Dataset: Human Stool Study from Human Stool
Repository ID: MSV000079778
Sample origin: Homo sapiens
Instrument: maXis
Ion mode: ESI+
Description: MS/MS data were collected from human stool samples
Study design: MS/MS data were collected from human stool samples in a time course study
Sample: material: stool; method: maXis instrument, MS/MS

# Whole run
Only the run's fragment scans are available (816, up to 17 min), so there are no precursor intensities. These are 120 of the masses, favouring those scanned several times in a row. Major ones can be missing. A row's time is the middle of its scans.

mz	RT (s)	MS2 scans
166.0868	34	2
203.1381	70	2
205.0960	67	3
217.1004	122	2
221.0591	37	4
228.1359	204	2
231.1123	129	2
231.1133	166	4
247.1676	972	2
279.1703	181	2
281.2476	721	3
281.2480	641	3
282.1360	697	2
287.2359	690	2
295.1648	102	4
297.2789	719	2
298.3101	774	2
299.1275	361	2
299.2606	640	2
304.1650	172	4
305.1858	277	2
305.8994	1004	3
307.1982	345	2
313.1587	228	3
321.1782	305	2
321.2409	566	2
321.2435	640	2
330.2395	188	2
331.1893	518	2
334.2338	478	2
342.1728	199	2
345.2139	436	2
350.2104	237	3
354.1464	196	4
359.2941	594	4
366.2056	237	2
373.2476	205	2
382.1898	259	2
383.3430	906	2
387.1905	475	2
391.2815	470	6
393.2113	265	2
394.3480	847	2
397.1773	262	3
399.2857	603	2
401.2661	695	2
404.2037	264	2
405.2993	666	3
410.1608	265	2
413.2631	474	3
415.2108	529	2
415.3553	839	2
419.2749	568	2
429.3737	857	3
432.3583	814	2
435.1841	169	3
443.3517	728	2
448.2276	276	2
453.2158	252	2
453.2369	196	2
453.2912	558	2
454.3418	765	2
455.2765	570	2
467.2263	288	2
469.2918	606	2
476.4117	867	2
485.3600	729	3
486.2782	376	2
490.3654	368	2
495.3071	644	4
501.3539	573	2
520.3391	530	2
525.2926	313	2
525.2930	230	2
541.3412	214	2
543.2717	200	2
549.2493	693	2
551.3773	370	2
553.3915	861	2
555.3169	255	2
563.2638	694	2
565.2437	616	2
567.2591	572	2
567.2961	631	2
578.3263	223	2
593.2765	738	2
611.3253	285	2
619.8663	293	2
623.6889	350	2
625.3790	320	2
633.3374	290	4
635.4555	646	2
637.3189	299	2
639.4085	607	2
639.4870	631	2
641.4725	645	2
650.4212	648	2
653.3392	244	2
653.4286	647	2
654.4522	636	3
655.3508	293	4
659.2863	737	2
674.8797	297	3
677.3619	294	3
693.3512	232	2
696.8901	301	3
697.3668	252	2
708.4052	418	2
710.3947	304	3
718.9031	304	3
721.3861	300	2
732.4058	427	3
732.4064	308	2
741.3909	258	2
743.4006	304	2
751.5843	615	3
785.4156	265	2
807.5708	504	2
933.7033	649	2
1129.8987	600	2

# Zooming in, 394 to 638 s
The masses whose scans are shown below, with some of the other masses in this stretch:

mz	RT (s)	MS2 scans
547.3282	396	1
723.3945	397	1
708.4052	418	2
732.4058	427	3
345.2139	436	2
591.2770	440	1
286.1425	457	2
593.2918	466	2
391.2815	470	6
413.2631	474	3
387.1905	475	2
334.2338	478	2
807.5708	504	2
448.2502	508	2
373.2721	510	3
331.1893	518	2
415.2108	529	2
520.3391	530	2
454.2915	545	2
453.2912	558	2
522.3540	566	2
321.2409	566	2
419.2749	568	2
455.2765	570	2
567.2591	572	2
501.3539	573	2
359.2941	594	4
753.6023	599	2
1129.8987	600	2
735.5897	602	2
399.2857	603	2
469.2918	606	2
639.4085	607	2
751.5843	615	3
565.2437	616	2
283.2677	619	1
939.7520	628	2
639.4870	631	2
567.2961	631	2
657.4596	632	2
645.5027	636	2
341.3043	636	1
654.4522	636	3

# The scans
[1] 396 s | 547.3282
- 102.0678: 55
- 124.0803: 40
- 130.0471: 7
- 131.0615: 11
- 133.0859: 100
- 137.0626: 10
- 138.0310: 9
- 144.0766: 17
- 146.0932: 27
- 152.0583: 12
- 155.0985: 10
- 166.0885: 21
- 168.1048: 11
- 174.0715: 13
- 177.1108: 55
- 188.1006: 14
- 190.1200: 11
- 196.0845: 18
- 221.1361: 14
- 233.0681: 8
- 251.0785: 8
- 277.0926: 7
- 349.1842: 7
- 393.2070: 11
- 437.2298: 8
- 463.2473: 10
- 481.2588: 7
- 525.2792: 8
Fragment formulas: 177.1108 C8H17O4+, 133.0859 C6H13O3+. [M+H]+ of C24H50O13; best candidate, uncertain: dodecaethylene glycol, OCCOCCOCCOCCOCCOCCOCCOCCOCCOCCOCCOCCO.
Chance of each structure for C24H50O13 [M+H]+:
- dodecaethylene glycol, OCCOCCOCCOCCOCCOCCOCCOCCOCCOCCOCCOCCO (0.67)
- none of these (0.33)

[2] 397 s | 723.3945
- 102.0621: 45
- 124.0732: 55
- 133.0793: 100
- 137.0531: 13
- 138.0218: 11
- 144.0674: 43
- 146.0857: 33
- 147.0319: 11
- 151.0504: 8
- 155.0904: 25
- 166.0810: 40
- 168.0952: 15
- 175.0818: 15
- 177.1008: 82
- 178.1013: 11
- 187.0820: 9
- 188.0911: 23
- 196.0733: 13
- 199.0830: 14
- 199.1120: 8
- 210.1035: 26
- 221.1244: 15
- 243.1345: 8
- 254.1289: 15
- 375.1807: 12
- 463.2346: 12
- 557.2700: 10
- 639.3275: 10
No annotation.

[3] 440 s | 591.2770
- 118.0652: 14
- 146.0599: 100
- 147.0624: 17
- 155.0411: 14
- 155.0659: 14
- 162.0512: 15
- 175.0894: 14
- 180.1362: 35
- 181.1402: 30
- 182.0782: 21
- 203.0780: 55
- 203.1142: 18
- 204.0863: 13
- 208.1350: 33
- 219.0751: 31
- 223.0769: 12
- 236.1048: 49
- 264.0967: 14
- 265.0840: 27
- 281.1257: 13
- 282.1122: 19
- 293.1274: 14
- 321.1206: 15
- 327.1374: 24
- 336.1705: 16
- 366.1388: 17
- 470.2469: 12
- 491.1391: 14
Tentative composition C32H39N4O7+.

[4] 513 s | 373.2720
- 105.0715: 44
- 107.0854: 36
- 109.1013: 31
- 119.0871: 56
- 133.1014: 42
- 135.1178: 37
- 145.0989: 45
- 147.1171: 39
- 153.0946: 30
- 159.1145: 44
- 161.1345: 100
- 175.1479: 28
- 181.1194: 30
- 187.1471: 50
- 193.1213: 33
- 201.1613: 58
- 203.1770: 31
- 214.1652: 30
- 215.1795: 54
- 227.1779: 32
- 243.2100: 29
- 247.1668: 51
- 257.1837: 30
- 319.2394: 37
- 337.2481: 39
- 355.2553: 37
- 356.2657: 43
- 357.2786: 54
Assigned ions: 247.1668 C16H23O2+, 215.1795 C16H23+, 119.0871 C9H11+. The ion is C24H37O3+. Class: Steroids and steroid derivatives.

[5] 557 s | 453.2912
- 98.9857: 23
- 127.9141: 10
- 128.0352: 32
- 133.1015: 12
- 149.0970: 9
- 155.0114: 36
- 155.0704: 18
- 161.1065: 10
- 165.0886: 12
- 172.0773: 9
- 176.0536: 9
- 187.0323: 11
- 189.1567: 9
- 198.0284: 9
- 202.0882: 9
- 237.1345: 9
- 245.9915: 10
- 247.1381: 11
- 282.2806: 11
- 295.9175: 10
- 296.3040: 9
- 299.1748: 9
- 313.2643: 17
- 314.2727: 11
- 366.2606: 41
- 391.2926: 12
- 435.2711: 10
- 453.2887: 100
Tentatively N-3-hydroxy-13-methyl-hexadecanoyl glycyl-serine, CC(C)CCCCCCCCCCCC(O)CC(=O)NCC(=O)NC(CO)C(=O)O or a related isomer (C22H42N2O6, [M+Na]+). Class: Carboxylic acids and derivatives. This ion alone may not settle the call.

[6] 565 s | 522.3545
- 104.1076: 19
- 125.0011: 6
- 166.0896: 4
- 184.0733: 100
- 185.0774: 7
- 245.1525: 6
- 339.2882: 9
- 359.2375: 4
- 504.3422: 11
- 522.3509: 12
Assigned product ions: 504.3422 C26H51NO6P+, 339.2882 C21H39O3+, 245.1525 C16H21O2+, 184.0733 C5H15NO4P+, 125.0011 C2H6O4P+, 104.1076 C5H14NO+. Fragments are those of a lysophosphatidylcholine. Mass fits LPC 18:1, C26H52NO7P, as [M+H]+.

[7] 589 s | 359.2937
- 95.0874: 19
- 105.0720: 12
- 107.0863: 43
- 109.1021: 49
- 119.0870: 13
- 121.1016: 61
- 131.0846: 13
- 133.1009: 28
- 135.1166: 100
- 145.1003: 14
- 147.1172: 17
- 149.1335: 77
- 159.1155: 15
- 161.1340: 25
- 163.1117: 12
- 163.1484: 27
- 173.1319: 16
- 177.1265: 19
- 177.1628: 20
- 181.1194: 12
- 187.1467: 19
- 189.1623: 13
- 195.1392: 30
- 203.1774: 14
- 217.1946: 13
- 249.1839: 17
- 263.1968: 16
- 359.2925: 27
Peaks explained: 149.1335 C11H17+, 135.1166 C10H15+. [M+H-H2O]+ of Lithocholic acid (C24H40O3); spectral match. CC(CCC(=O)O)C1CCC2C3CCC4CC(O)CCC4(C)C3CCC12C. Compound class: Steroids and steroid derivatives.

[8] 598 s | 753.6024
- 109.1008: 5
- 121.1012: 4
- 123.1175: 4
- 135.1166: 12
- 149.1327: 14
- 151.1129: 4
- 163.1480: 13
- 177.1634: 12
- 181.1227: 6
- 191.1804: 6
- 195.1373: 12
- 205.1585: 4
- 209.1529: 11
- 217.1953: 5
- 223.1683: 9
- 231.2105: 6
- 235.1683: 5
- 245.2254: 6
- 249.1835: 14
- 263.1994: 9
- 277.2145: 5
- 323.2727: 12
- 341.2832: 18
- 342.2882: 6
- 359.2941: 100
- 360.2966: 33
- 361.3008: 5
Elutes with scan 7, and the two masses fit one molecule, C24H40O3, as [M+H-H2O]+ there and [2M+H]+ here. That would make the ion C48H81O6+.

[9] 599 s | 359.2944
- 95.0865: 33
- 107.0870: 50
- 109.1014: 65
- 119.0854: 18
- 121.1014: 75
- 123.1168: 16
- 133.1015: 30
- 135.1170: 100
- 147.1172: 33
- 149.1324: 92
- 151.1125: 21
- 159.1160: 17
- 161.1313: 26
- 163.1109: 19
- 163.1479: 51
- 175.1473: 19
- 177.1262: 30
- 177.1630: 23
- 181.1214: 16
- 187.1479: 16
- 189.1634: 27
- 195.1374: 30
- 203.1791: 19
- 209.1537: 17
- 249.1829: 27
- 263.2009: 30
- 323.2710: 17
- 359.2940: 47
Peaks explained: 149.1324 C11H17+, 135.1170 C10H15+, 121.1014 C9H13+, 109.1014 C8H13+. The ion is C24H39O2+. Class: Steroids and steroid derivatives.

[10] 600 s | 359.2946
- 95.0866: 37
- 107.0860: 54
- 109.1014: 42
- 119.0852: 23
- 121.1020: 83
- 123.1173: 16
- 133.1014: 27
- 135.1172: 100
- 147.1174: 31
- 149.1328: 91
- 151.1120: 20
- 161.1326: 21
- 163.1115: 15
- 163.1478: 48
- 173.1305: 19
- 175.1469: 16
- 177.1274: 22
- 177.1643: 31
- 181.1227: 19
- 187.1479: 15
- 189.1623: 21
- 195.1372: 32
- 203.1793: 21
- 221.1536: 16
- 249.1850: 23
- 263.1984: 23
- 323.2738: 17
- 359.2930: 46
Assigned product ions: 149.1328 C11H17+, 135.1172 C10H15+, 121.1020 C9H13+. The ion is C24H39O2+.

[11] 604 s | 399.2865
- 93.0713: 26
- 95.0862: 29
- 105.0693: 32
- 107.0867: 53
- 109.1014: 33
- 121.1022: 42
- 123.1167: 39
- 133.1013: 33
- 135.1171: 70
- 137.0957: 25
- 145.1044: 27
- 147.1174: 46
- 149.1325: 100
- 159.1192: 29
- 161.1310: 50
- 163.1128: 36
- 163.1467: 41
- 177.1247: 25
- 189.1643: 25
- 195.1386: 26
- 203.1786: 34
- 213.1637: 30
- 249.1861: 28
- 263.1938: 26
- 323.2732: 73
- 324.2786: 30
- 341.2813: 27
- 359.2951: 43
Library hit: Lithocholic acid; C24H40O3; [M+Na]+; CC(CCC(=O)O)C1CCC2C3CCC4CC(O)CCC4(C)C3CCC12C.

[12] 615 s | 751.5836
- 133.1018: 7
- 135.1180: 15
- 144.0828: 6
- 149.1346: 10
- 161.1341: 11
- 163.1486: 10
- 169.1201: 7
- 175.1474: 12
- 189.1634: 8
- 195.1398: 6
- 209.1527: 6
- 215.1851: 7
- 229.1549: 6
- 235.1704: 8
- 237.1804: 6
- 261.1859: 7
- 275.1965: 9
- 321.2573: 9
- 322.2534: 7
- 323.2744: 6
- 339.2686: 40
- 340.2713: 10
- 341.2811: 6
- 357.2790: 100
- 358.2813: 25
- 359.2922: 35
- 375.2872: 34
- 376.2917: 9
Fragments: 359.2922 C24H39O2+, 357.2790 C24H37O2+, 339.2686 C24H35O+. Ion C48H79O6+, likely [M+H]+ of C48H78O6; structure open.
Chance of each structure for C48H78O6 [M+H]+:
- CC(CCC(=O)O)C1CCC2C3CCC4CC(OC(=O)CCC(C)C5CCC6C7CC(O)C8CC(O)CCC8(C)C7CCC56C)CCC4(C)C3CCC12C (0.12)
- CC(CCC(=O)OC1CCC2(C)C(CCC3C2CC(O)C2(C)C(C(C)CCC(=O)O)CCC32)C1)C1CCC2C3CCC4CC(O)CCC4(C)C3CCC12C (0.09)
- CC(CCC(=O)O)C1CCC2C3CCC4CC(OC(=O)CCC(C)C5CCC6C7CCC8CC(O)CCC8(C)C7CC(O)C56C)CCC4(C)C3CCC12C (0.08)
- CC(CCC(=O)OC1CCC2(C)C(C1)CC(O)C1C2CCC2(C)C(C(C)CCC(=O)O)CCC12)C1CCC2C3CCC4CC(O)CCC4(C)C3CCC12C (in silico) (0.06)
- CC(CCC(=O)O)C1CCC2C3CCC4CC(OC(=O)CCC(C)C5CCC6C7C(O)CC8CC(O)CCC8(C)C7CCC56C)CCC4(C)C3CCC12C (0.05)
- none of these (0.60)

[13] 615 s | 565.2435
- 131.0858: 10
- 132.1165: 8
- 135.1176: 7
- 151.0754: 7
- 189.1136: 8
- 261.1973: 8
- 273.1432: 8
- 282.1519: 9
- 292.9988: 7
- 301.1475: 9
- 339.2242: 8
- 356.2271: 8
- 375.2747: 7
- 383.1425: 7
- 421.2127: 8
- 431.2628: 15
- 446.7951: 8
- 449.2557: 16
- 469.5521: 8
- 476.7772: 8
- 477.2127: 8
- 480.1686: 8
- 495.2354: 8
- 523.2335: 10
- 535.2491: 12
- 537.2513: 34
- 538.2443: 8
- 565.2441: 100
Mass differences fit CO to 537.2513, C2H2O to 523.2335. Low-mass fragments fit 135.1176 C10H15+.

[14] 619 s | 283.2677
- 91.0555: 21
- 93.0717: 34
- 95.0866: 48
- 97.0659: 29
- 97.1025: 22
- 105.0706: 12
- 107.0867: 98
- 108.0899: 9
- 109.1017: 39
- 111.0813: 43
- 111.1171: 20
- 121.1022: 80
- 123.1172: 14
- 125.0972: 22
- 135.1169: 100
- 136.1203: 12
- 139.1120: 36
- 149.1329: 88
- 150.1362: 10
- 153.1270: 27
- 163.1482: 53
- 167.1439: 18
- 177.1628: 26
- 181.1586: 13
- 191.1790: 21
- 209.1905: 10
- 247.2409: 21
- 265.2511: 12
Low-mass fragments fit 97.1025 C7H13+, 95.0866 C7H11+.

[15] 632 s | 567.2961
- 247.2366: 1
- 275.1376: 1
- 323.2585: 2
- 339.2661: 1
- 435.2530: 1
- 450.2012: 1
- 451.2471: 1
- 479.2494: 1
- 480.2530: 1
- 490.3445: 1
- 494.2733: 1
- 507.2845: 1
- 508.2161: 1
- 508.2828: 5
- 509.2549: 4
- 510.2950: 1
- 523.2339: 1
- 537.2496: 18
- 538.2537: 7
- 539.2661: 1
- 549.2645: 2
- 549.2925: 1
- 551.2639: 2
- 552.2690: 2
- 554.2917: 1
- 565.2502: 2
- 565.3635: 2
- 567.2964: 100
Tentative composition C34H39N4O4+.

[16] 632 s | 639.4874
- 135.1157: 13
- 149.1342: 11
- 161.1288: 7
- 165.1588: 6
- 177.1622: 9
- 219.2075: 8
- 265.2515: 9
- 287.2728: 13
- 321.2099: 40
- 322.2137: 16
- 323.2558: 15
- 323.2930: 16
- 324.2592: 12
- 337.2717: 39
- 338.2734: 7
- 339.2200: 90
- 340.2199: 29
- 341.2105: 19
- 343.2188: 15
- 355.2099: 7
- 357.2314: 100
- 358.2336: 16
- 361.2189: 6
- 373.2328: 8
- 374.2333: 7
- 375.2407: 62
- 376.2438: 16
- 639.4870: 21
Low-mass fragments fit 149.1342 C11H17+.

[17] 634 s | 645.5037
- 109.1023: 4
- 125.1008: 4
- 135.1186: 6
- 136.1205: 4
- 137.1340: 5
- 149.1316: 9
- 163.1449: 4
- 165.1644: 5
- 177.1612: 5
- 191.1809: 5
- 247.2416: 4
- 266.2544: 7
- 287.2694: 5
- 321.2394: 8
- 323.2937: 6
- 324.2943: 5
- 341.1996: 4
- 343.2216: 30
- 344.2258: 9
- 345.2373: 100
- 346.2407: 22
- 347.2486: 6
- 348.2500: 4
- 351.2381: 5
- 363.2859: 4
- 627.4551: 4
Tentative formulas, best first: C35H69N2O8+ 0.11. Low-mass fragments fit 135.1186 C10H15+.

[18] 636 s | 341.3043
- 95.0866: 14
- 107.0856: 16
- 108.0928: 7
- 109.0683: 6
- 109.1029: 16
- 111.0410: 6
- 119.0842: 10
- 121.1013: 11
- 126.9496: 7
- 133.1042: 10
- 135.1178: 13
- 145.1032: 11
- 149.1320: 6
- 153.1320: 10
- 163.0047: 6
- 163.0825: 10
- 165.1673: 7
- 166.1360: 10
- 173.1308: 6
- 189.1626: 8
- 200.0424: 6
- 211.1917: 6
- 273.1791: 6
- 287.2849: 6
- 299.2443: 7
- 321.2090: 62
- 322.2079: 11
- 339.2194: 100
The ion is C21H41O3+. This scan alone may not settle the call. Much of the strong signal is not assigned to this ion.

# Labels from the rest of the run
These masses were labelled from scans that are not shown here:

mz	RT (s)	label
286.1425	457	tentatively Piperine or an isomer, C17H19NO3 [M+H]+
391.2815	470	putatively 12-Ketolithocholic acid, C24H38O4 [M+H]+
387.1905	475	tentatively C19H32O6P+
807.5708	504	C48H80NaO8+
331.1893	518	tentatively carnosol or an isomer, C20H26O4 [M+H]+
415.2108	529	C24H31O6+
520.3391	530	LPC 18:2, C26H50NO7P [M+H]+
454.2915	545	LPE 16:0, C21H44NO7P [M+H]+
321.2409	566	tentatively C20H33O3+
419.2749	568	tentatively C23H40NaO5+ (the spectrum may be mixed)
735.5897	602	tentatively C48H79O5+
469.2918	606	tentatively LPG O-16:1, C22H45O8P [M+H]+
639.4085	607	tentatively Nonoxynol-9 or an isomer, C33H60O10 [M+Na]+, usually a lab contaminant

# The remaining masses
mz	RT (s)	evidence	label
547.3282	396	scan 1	tentatively dodecaethylene glycol, C24H50O13 [M+H]+, usually a lab contaminant
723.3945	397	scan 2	no label
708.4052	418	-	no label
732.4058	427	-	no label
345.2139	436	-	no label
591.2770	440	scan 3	tentatively C32H39N4O7+
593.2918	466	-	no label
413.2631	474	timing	probably [M+Na]+ of the molecule that gives 391.2815 (putatively 12-Ketolithocholic acid)
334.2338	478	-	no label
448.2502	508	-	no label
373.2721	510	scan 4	C24H37O3+
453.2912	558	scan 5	tentatively N-3-hydroxy-13-methyl-hexadecanoyl glycyl-serine or an isomer, C22H42N2O6 [M+Na]+
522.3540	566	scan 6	LPC 18:1, C26H52NO7P [M+H]+
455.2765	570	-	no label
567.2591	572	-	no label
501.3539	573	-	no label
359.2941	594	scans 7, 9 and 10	putatively Lithocholic acid, C24H40O3 [M+H-H2O]+
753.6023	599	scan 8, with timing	probably [2M+H]+ of the molecule that gives 359.2941 (putatively Lithocholic acid)
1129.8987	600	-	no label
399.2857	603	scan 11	putatively Lithocholic acid, C24H40O3 [M+Na]+
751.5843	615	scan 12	probably C48H78O6 [M+H]+
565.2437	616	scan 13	no label
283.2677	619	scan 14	no label
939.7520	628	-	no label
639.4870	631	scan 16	no label
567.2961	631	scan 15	tentatively C34H39N4O4+
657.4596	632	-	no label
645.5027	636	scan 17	no label
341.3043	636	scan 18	probably C21H41O3+ (the spectrum may be mixed)
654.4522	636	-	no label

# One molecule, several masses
- At 470 s, 2 masses probably come from one molecule, putatively 12-Ketolithocholic acid (C24H38O4): 391.2815 [M+H]+ and 413.2631 [M+Na]+.
- At 594 s, 2 masses probably come from one molecule, putatively Lithocholic acid (C24H40O3): 359.2941 [M+H-H2O]+ and 753.6023 [2M+H]+.